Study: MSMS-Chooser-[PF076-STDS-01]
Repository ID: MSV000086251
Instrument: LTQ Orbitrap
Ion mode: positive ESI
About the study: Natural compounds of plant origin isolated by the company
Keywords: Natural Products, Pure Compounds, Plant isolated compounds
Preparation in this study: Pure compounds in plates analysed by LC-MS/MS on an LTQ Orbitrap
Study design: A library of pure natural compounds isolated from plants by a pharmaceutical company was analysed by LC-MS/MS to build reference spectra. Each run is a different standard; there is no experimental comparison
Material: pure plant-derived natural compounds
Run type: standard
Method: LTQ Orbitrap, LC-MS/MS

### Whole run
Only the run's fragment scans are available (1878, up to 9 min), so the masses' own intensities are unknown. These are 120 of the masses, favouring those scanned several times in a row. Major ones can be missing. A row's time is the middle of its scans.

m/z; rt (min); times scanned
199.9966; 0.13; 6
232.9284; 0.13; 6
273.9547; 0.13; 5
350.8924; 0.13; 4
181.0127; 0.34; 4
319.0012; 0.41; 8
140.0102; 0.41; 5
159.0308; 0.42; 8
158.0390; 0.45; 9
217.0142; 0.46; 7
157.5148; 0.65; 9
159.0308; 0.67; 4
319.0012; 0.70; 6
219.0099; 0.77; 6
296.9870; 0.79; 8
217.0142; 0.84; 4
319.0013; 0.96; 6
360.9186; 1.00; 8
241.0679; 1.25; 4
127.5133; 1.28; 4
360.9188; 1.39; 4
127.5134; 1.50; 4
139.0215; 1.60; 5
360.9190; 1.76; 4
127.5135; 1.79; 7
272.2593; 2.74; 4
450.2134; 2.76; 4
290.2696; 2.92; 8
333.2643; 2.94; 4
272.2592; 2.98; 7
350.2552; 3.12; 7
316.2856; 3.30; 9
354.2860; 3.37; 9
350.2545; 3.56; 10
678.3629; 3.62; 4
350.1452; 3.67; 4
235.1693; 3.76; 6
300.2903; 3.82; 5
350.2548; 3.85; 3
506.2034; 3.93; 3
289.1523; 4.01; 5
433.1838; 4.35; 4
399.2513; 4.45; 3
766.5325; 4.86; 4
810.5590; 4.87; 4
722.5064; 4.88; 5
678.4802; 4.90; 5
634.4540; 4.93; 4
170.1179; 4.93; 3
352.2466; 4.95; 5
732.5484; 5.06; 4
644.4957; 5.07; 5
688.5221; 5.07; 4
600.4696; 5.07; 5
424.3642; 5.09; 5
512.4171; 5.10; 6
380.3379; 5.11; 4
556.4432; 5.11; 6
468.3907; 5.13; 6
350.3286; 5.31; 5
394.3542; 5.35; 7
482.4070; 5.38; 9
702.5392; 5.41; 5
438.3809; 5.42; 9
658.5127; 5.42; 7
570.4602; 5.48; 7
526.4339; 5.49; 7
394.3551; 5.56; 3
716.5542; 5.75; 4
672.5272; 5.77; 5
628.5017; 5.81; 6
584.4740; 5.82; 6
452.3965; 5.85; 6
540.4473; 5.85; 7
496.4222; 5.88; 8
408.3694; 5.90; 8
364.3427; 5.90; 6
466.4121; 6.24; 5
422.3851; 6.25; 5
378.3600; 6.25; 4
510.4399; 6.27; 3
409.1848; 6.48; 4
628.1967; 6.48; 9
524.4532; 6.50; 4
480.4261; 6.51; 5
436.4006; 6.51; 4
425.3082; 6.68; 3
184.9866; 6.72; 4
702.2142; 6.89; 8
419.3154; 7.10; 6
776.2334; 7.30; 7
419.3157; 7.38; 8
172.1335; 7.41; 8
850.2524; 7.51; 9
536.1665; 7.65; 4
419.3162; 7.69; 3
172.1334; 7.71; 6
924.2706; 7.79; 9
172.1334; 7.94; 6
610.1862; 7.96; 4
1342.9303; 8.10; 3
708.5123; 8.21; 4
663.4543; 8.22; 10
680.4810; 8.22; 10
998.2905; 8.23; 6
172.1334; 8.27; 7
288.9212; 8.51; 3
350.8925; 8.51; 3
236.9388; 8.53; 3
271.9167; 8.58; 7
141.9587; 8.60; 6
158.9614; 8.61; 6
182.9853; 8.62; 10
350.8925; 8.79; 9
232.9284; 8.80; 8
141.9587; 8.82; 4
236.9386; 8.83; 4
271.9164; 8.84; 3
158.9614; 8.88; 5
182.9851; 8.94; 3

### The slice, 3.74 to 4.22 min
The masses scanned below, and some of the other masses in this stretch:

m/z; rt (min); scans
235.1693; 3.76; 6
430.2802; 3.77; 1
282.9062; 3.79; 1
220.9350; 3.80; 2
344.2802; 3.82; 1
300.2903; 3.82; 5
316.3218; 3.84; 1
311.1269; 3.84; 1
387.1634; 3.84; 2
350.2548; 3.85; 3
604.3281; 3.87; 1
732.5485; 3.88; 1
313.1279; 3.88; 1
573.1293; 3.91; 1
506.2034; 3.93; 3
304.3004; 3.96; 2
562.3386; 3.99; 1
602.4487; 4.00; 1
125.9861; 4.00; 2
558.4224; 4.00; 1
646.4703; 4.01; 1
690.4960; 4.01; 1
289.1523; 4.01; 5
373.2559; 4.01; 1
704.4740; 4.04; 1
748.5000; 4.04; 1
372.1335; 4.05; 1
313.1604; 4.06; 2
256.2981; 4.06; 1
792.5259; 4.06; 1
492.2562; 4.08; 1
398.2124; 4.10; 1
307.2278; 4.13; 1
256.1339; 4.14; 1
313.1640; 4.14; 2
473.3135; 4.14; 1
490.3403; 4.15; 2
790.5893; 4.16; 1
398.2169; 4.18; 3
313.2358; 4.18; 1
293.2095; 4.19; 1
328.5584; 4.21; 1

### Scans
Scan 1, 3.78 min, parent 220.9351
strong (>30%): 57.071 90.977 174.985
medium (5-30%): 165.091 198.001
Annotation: Likely inorganic or metal-containing ion. Estimated probability 0.80.

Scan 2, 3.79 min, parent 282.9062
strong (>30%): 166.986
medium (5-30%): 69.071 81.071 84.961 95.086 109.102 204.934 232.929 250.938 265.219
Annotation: Likely inorganic or metal-containing ion. This scan alone may not settle the call. Estimated probability 0.77.

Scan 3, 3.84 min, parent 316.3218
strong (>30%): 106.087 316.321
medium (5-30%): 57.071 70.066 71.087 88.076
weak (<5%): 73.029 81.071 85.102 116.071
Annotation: Composition C19H42NO2+; not identified further. Estimated probability 1.00.
Annotated peaks: 57.071 C4H9+; 71.087 C5H11+; 73.029 C3H5O2+; 81.071 C6H9+; 85.102 C6H13+; 316.321 C19H42NO2+ precursor

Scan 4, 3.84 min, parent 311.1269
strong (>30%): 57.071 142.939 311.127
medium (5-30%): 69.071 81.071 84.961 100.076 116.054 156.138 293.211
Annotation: Tentative composition C19H19O4+. The call may need more than this one scan.

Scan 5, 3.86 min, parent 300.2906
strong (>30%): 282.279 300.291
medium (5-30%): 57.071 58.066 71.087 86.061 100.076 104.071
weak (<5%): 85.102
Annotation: Composition C18H38NO2+; not identified further. Estimated probability 1.00.
Annotated peaks: 57.071 C4H9+; 58.066 C3H8N+; 71.087 C5H11+; 85.102 C6H13+; 86.061 C4H8NO+; 100.076 C5H10NO+; 104.071 C4H10NO2+; 282.279 C18H36NO+ (loss of H2O); 300.291 C18H38NO2+ precursor
Ranked candidates: 0.06 laurcetium, CCCCCCCCCCCC[N+](C)(C)CC(=O)OCC as [M]+; 0.04 carboxymethyl-dimethyl-tetradecylazanium, CCCCCCCCCCCCCC[N+](C)(C)CC(=O)O as [M+H]+; 0.90 none of these

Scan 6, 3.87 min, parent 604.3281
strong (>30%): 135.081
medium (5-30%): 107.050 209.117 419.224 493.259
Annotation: Likely CC(C)(c1ccc(O)cc1)c1ccc(OCC(O)COc2ccc(C(C)(C)c3ccc(OCC(O)CO)cc3)cc2)cc1 (C36H42O7, [M+NH4]+). Estimated probability 0.75. Class: Benzene and substituted derivatives.
Annotated peaks: 107.050 C7H7O+; 135.081 C9H11O+ (*C(C)(C)c1ccc(O)cc1); 209.117 C12H17O3+ (*C(C)(C)c1ccc(OCC(O)CO)cc1); 419.224 C27H31O4+; 493.259 C30H37O6+
Ranked candidates for C36H42O7 [M+NH4]+: 0.75 CC(C)(c1ccc(O)cc1)c1ccc(OCC(O)COc2ccc(C(C)(C)c3ccc(OCC(O)CO)cc3)cc2)cc1; 0.04 CC(C)(c1ccc(OCC(O)CO)cc1)c1ccc(Oc2ccc(C(C)(C)c3ccc(OCC(O)CO)cc3)cc2)cc1; 0.21 none of these

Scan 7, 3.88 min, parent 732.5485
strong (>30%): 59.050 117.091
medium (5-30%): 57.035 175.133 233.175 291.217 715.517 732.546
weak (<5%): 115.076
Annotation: PPG (12), CC(O)COC(C)COC(C)COC(C)COC(C)COC(C)COC(C)COC(C)COC(C)COC(C)COC(C)COC(C)CO; C36H74O13, [M+NH4]+. No standard was run. Estimated probability 0.94. Class: Organooxygen compounds.
Annotated peaks: 57.035 C3H5O+; 59.050 C3H7O+; 115.076 C6H11O2+; 117.091 C6H13O2+; 175.133 C9H19O3+; 233.175 C12H25O4+; 291.217 C15H31O5+; 715.517 C36H75O13+ (loss of NH3); 732.546 C36H78NO13+ precursor
Ranked candidates for C36H74O13 [M+NH4]+: 0.94 PPG (12), CC(O)COC(C)COC(C)COC(C)COC(C)COC(C)COC(C)COC(C)COC(C)COC(C)COC(C)COC(C)CO; 0.06 none of these

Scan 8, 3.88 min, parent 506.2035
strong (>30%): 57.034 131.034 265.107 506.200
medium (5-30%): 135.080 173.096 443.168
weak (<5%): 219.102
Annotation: C25H32NO10+; most likely C25H28O10 as [M+NH4]+. No structure assigned. Estimated probability 0.94.
Annotated peaks: 57.034 C3H5O+; 131.034 C5H7O4+; 135.080 C9H11O+; 173.096 C12H13O+; 219.102 C13H15O3+; 265.107 C14H17O5+; 506.200 C25H32NO10+ precursor
Ranked candidates for C25H28O10 [M+NH4]+: 0.21 CC(C)(c1ccc(OCC(COC=O)OC=O)cc1)c1ccc(OCC(COC=O)OC=O)cc1 (in silico); 0.79 none of these

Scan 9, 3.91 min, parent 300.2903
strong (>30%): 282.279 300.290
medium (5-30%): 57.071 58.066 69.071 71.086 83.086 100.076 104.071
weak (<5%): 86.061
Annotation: A weak lead: SPB 18:1;O2, C18H37NO2, [M+H]+. This scan alone may not settle the call. Estimated probability 0.55.
Annotated peaks: 57.071 C4H9+; 58.066 C3H8N+; 69.071 C5H9+; 71.086 C5H11+; 83.086 C6H11+; 86.061 C4H8NO+; 100.076 C5H10NO+; 104.071 C4H10NO2+; 282.279 C18H36NO+ (loss of H2O); 300.290 C18H38NO2+ precursor

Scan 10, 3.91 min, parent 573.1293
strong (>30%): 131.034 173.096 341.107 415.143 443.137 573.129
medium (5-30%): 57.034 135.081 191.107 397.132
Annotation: By mass alone: 57.034 C3H5O+. Formula candidates: C27H25O14+ 0.11. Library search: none.

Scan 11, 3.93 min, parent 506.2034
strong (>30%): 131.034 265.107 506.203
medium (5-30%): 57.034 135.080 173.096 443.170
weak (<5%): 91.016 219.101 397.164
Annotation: C25H32NO10+; most likely C25H28O10 as [M+NH4]+. No structure assigned. Estimated probability 0.95. Class: Benzene and substituted derivatives.
Annotated peaks: 57.034 C3H5O+; 131.034 C5H7O4+; 135.080 C9H11O+; 173.096 C12H13O+; 219.101 C13H15O3+; 265.107 C14H17O5+; 397.164 C23H25O6+; 443.170 C24H27O8+ (loss of CH5NO2); 506.203 C25H32NO10+ precursor
Ranked candidates for C25H28O10 [M+NH4]+: 0.21 CC(C)(c1ccc(OCC(COC=O)OC=O)cc1)c1ccc(OCC(COC=O)OC=O)cc1 (in silico); 0.79 none of these

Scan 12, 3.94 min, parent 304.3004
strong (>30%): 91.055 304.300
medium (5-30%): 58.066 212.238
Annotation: Benzododecinium, CCCCCCCCCCCC[N+](C)(C)Cc1ccccc1 or a close isomer (C21H38N, [M]+). Estimated probability 0.97.
Annotated peaks: 58.066 C3H8N+; 91.055 C7H7+; 212.238 C14H30N+ (loss of C7H8); 304.300 C21H38N+ precursor

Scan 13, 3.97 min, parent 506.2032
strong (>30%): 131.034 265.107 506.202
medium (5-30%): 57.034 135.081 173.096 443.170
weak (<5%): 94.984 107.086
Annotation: C25H32NO10+; most likely C25H28O10 as [M+NH4]+. No structure assigned. Estimated probability 0.95. Class: Benzene and substituted derivatives.
Annotated peaks: 57.034 C3H5O+; 107.086 C8H11+; 131.034 C5H7O4+; 135.081 C9H11O+; 173.096 C12H13O+; 265.107 C14H17O5+; 443.170 C24H27O8+ (loss of CH5NO2); 506.202 C25H32NO10+ precursor
Ranked candidates for C25H28O10 [M+NH4]+: 0.21 CC(C)(c1ccc(OCC(COC=O)OC=O)cc1)c1ccc(OCC(COC=O)OC=O)cc1 (in silico); 0.79 none of these

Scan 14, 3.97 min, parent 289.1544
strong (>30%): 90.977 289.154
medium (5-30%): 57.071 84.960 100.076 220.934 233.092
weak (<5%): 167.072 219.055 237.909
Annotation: Likely inorganic or metal-containing ion. Estimated probability 0.80.

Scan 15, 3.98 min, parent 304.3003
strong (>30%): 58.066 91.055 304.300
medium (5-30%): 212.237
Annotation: Benzododecinium, CCCCCCCCCCCC[N+](C)(C)Cc1ccccc1 or a close isomer (C21H38N, [M]+). Estimated probability 0.97.
Annotated peaks: 58.066 C3H8N+; 91.055 C7H7+; 212.237 C14H30N+ (loss of C7H8); 304.300 C21H38N+ precursor

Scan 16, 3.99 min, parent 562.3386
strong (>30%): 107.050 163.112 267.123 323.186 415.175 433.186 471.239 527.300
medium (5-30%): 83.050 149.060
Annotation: Likely CC(C)(C)c1cc(CCC(=O)OCC(CO)(CO)COC(=O)CCc2ccc(O)c(C(C)(C)C)c2)ccc1O (C31H44O8, [M+NH4]+). Estimated probability 0.71.
Annotated peaks: 83.050 C5H7O+; 107.050 C7H7O+ hydroxybenzyl; 149.060 C9H9O2+; 163.112 C11H15O+ (*Cc1ccc(O)c(C(C)(C)C)c1); 267.123 C14H19O5+; 323.186 C18H27O5+ (*CC(CO)(CO)COC(=O)CCc1ccc(O)c(C(C)(C)C)c1); 433.186 C23H29O8+; 527.300 C31H43O7+ (loss of H2O + NH3)
Ranked candidates for C31H44O8 [M+NH4]+: 0.71 CC(C)(C)c1cc(CCC(=O)OCC(CO)(CO)COC(=O)CCc2ccc(O)c(C(C)(C)C)c2)ccc1O; 0.29 none of these

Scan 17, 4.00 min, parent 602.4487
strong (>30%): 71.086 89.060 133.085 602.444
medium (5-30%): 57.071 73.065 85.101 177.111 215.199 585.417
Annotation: [M+NH4]+ of C29H60O11; best candidate, uncertain: CCCCCCCCCOCCOCCOCCOCCOCCOCCOCCOCCOCCOCCO. Estimated probability 0.60.
Annotated peaks: 57.071 C4H9+; 71.086 C5H11+; 73.065 C4H9O+; 85.101 C6H13+; 89.060 C4H9O2+; 133.085 C6H13O3+; 602.444 C29H64NO11+ precursor
Ranked candidates for C29H60O11 [M+NH4]+: 0.60 CCCCCCCCCOCCOCCOCCOCCOCCOCCOCCOCCOCCOCCO; 0.40 none of these

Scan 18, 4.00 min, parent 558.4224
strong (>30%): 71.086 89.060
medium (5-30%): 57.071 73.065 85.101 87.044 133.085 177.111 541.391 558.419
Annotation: [M+NH4]+ of C27H56O10; best candidate, uncertain: CCCCCCCCCOCCOCCOCCOCCOCCOCCOCCOCCOCCO. Estimated probability 0.54.
Annotated peaks: 57.071 C4H9+; 71.086 C5H11+; 73.065 C4H9O+; 85.101 C6H13+; 87.044 C4H7O2+; 89.060 C4H9O2+; 133.085 C6H13O3+; 558.419 C27H60NO10+ precursor
Ranked candidates for C27H56O10 [M+NH4]+: 0.54 CCCCCCCCCOCCOCCOCCOCCOCCOCCOCCOCCOCCO; 0.46 none of these

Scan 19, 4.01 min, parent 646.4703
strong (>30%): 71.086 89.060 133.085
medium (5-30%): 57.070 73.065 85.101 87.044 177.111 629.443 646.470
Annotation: C31H68NO12+; most likely C31H64O12 as [M+NH4]+. No structure assigned. Estimated probability 0.99. Class: Organooxygen compounds.
Annotated peaks: 57.070 C4H9+; 71.086 C5H11+; 73.065 C4H9O+; 85.101 C6H13+; 87.044 C4H7O2+; 89.060 C4H9O2+; 133.085 C6H13O3+; 646.470 C31H68NO12+ precursor
Ranked candidates for C31H64O12 [M+NH4]+: 0.45 CCCCCCCCCOCCOCCOCCOCCOCCOCCOCCOCCOCCOCCOCCO; 0.55 none of these

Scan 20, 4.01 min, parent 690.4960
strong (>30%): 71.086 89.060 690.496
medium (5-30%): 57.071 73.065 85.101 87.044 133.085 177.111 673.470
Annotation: [M+NH4]+ of C33H68O13; best candidate, uncertain: CCCCCCCCCOCCOCCOCCOCCOCCOCCOCCOCCOCCOCCOCCOCCO. Estimated probability 0.53.
Annotated peaks: 57.071 C4H9+; 71.086 C5H11+; 73.065 C4H9O+; 85.101 C6H13+; 87.044 C4H7O2+; 89.060 C4H9O2+; 133.085 C6H13O3+; 177.111 C8H17O4+; 690.496 C33H72NO13+ precursor
Ranked candidates for C33H68O13 [M+NH4]+: 0.53 CCCCCCCCCOCCOCCOCCOCCOCCOCCOCCOCCOCCOCCOCCOCCO; 0.47 none of these

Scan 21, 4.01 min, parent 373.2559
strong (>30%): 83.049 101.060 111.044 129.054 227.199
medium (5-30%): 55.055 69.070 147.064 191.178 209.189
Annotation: C20H37O6+; most likely C20H36O6 as [M+H]+. No structure assigned. Estimated probability 0.98.
Annotated peaks: 55.055 C4H7+; 69.070 C5H9+; 83.049 C5H7O+; 101.060 C5H9O2+; 111.044 C6H7O2+; 129.054 C6H9O3+; 147.064 C6H11O4+; 209.189 C14H25O+

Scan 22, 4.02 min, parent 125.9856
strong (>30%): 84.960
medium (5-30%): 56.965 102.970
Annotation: Likely calcium adduct ion: CaC3H4NO2+. Estimated probability 0.89.

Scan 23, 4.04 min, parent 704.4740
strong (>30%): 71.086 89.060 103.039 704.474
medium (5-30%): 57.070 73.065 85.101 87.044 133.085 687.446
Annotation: Mass differences fit NH3 to 687.446. By mass alone: 103.039 C4H7O3+, 89.060 C4H9O2+, 87.044 C4H7O2+, 85.101 C6H13+, 71.086 C5H11+, 57.070 C4H9+. Possible markers: 89.060 (polyethylene glycol unit). No confident formula. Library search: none.

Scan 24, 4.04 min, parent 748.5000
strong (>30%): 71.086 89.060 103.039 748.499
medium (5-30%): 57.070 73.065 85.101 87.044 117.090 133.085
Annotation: By mass alone: 103.039 C4H7O3+, 89.060 C4H9O2+, 87.044 C4H7O2+, 85.101 C6H13+, 71.086 C5H11+, 57.070 C4H9+. Possible markers: 89.060 (polyethylene glycol unit). No confident formula. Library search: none.

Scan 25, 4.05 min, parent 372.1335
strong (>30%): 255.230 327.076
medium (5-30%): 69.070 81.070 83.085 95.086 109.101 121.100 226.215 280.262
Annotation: Mass differences fit C2H7N to 327.076. By mass alone: 83.085 C6H11+, 81.070 C6H9+, 69.070 C5H9+. No confident formula. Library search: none.

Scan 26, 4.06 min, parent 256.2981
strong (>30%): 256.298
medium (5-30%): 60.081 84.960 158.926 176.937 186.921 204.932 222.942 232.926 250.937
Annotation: By mass alone: 60.081 C3H10N+. No confident formula. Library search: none.

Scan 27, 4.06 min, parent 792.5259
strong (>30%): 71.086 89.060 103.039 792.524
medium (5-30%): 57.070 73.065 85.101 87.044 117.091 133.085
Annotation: By mass alone: 103.039 C4H7O3+, 89.060 C4H9O2+, 87.044 C4H7O2+, 85.101 C6H13+, 71.086 C5H11+, 57.070 C4H9+. Possible markers: 89.060 (polyethylene glycol unit). No confident formula. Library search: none.

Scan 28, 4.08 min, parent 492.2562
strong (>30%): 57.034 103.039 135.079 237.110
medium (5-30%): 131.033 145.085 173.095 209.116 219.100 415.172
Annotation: By mass alone: 103.039 C4H7O3+, 57.034 C3H5O+. No confident formula. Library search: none.

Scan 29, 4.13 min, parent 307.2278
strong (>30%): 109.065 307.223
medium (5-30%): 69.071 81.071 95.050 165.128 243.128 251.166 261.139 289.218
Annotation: Mass differences fit H2O to 289.218, C4H8 to 251.166. By mass alone: 81.071 C6H9+, 69.071 C5H9+. No confident formula. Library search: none.

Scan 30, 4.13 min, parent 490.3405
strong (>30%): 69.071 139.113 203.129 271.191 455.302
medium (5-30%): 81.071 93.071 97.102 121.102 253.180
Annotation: Tentative composition C25H48NO8+. Estimated probability 0.51.
Annotated peaks: 69.071 C5H9+; 81.071 C6H9+; 93.071 C7H9+; 97.102 C7H13+; 121.102 C9H13+; 139.113 C9H15O+; 203.129 C10H19O4+; 253.180 C15H25O3+; 271.191 C15H27O4+; 455.302 C25H43O7+ (loss of H2O + NH3)

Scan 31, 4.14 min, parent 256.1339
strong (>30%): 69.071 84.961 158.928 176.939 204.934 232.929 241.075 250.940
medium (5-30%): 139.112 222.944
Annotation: Tentative composition C16H18NO2+. The call may need more than this one scan. Some main peaks are unassigned, so the spectrum may be mixed.

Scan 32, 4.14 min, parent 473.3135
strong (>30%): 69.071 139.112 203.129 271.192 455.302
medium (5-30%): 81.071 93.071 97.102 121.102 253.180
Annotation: Tentative composition C26H41N4O4+. The call may need more than this one scan. Estimated probability 0.62.
Annotated peaks: 69.071 C5H9+; 81.071 C6H9+; 93.071 C7H9+; 97.102 C7H13+; 121.102 C9H13+; 139.112 C9H15O+; 253.180 C15H25O3+; 455.302 C26H39N4O3+ (loss of H2O)
Ranked candidates for C13H20N2O2 [2M+H]+: 0.16 N-(4-aminobutyl)-3-(4-hydroxyphenyl)propanimidic acid, NCCCCNC(=O)CCc1ccc(O)cc1; 0.11 N-(4-aminobutyl)-3-(2-hydroxyphenyl)propanamide, NCCCCNC(=O)CCc1ccccc1O; 0.08 N-(4-aminobutyl)-3-phenoxypropanamide, NCCCCNC(=O)CCOc1ccccc1; 0.03 NCCCCNCC1COc2ccccc2O1; 0.62 none of these

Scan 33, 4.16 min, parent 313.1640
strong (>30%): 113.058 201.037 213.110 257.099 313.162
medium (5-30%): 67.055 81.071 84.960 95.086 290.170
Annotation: C14H26NaO6+; most likely C14H26O6 as [M+Na]+. No structure assigned. Estimated probability 0.71.
Annotated peaks: 67.055 C5H7+; 81.071 C6H9+; 95.086 C7H11+; 113.058 C4H10NaO2+; 201.037 C6H10NaO6+; 213.110 C9H18NaO4+; 257.099 C10H18NaO6+ (loss of C4H8); 313.162 C14H26NaO6+ precursor
Ranked candidates for C14H26O6 [M+Na]+: 0.14 CC(C)(C)OC(=O)OCCCCOC(=O)OC(C)(C)C (in silico); 0.86 none of these

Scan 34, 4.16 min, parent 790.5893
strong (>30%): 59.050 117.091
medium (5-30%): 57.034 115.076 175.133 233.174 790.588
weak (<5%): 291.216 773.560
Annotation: Likely CC(O)COC(C)COC(C)COC(C)COC(C)COC(C)COC(C)COC(C)COC(C)COC(C)COC(C)COC(C)COC(C)CO (C39H80O14, [M+NH4]+). Estimated probability 0.77.
Annotated peaks: 57.034 C3H5O+; 59.050 C3H7O+; 115.076 C6H11O2+; 117.091 C6H13O2+; 175.133 C9H19O3+; 233.174 C12H25O4+; 291.216 C15H31O5+; 773.560 C39H81O14+ (loss of NH3); 790.588 C39H84NO14+ precursor
Ranked candidates for C39H80O14 [M+NH4]+: 0.77 CC(O)COC(C)COC(C)COC(C)COC(C)COC(C)COC(C)COC(C)COC(C)COC(C)COC(C)COC(C)COC(C)CO; 0.23 none of these

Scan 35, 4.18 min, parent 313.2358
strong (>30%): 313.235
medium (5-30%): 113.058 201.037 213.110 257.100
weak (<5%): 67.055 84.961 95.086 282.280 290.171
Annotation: Composition C16H34NaO4+; not identified further. Another ion of the same compound would help confirm this.

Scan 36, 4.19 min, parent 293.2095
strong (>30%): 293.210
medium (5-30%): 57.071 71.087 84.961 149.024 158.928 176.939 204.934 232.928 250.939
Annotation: Tentative composition C18H29O3+. The call may need more than this one scan.

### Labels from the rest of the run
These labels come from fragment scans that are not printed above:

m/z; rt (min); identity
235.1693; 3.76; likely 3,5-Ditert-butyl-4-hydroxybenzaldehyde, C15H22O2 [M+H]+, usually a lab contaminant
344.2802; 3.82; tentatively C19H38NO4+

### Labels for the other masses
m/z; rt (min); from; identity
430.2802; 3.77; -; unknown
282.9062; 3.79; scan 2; probably an inorganic or metal-containing ion
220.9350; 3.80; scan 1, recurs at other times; probably an inorganic or metal-containing ion (perhaps background, or a peak's tail)
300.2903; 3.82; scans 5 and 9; tentatively SPB 18:1;O2, C18H37NO2 [M+H]+
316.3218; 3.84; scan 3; C19H42NO2+
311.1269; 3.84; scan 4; tentatively C19H19O4+
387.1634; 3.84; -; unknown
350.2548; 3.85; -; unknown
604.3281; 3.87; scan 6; likely CC(C)(c1ccc(O)cc1)c1ccc(OCC(O)COc2ccc(C(C)(C)c3ccc(OCC(O)CO)cc3)cc2)cc1, C36H42O7 [M+NH4]+, usually a lab contaminant
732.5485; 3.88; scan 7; PPG (12), C36H74O13 [M+NH4]+, usually a lab contaminant
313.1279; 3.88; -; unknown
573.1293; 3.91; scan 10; unknown
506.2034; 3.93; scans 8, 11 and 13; probably C25H28O10 [M+NH4]+
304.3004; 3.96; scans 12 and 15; Benzododecinium or an isomer, C21H38N [M]+, usually a lab contaminant
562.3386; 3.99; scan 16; likely CC(C)(C)c1cc(CCC(=O)OCC(CO)(CO)COC(=O)CCc2ccc(O)c(C(C)(C)C)c2)ccc1O, C31H44O8 [M+NH4]+, usually a lab contaminant
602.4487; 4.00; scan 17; tentatively CCCCCCCCCOCCOCCOCCOCCOCCOCCOCCOCCOCCOCCO, C29H60O11 [M+NH4]+, usually a lab contaminant
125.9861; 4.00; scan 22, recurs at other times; probably a calcium adduct ion (perhaps background, or a peak's tail)
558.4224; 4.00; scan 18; tentatively CCCCCCCCCOCCOCCOCCOCCOCCOCCOCCOCCOCCO, C27H56O10 [M+NH4]+, usually a lab contaminant
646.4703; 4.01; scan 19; probably C31H64O12 [M+NH4]+
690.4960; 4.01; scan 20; tentatively CCCCCCCCCOCCOCCOCCOCCOCCOCCOCCOCCOCCOCCOCCOCCO, C33H68O13 [M+NH4]+, usually a lab contaminant
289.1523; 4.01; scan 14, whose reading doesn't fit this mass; unknown
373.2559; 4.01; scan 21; probably C20H36O6 [M+H]+
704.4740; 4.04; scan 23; unknown
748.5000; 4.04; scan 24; unknown
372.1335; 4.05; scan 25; unknown
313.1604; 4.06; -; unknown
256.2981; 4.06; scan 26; unknown
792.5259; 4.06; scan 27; unknown
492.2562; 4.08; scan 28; unknown
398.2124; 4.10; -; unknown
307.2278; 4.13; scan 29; unknown
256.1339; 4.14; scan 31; tentatively C16H18NO2+ (the spectrum may be mixed)
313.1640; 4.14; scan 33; probably C14H26O6 [M+Na]+
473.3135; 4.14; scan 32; tentatively C26H41N4O4+
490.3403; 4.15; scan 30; tentatively C25H48NO8+
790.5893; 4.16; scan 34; likely CC(O)COC(C)COC(C)COC(C)COC(C)COC(C)COC(C)COC(C)COC(C)COC(C)COC(C)COC(C)COC(C)CO, C39H80O14 [M+NH4]+, usually a lab contaminant
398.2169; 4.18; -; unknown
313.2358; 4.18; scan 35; probably C16H34NaO4+
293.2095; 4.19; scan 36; tentatively C18H29O3+
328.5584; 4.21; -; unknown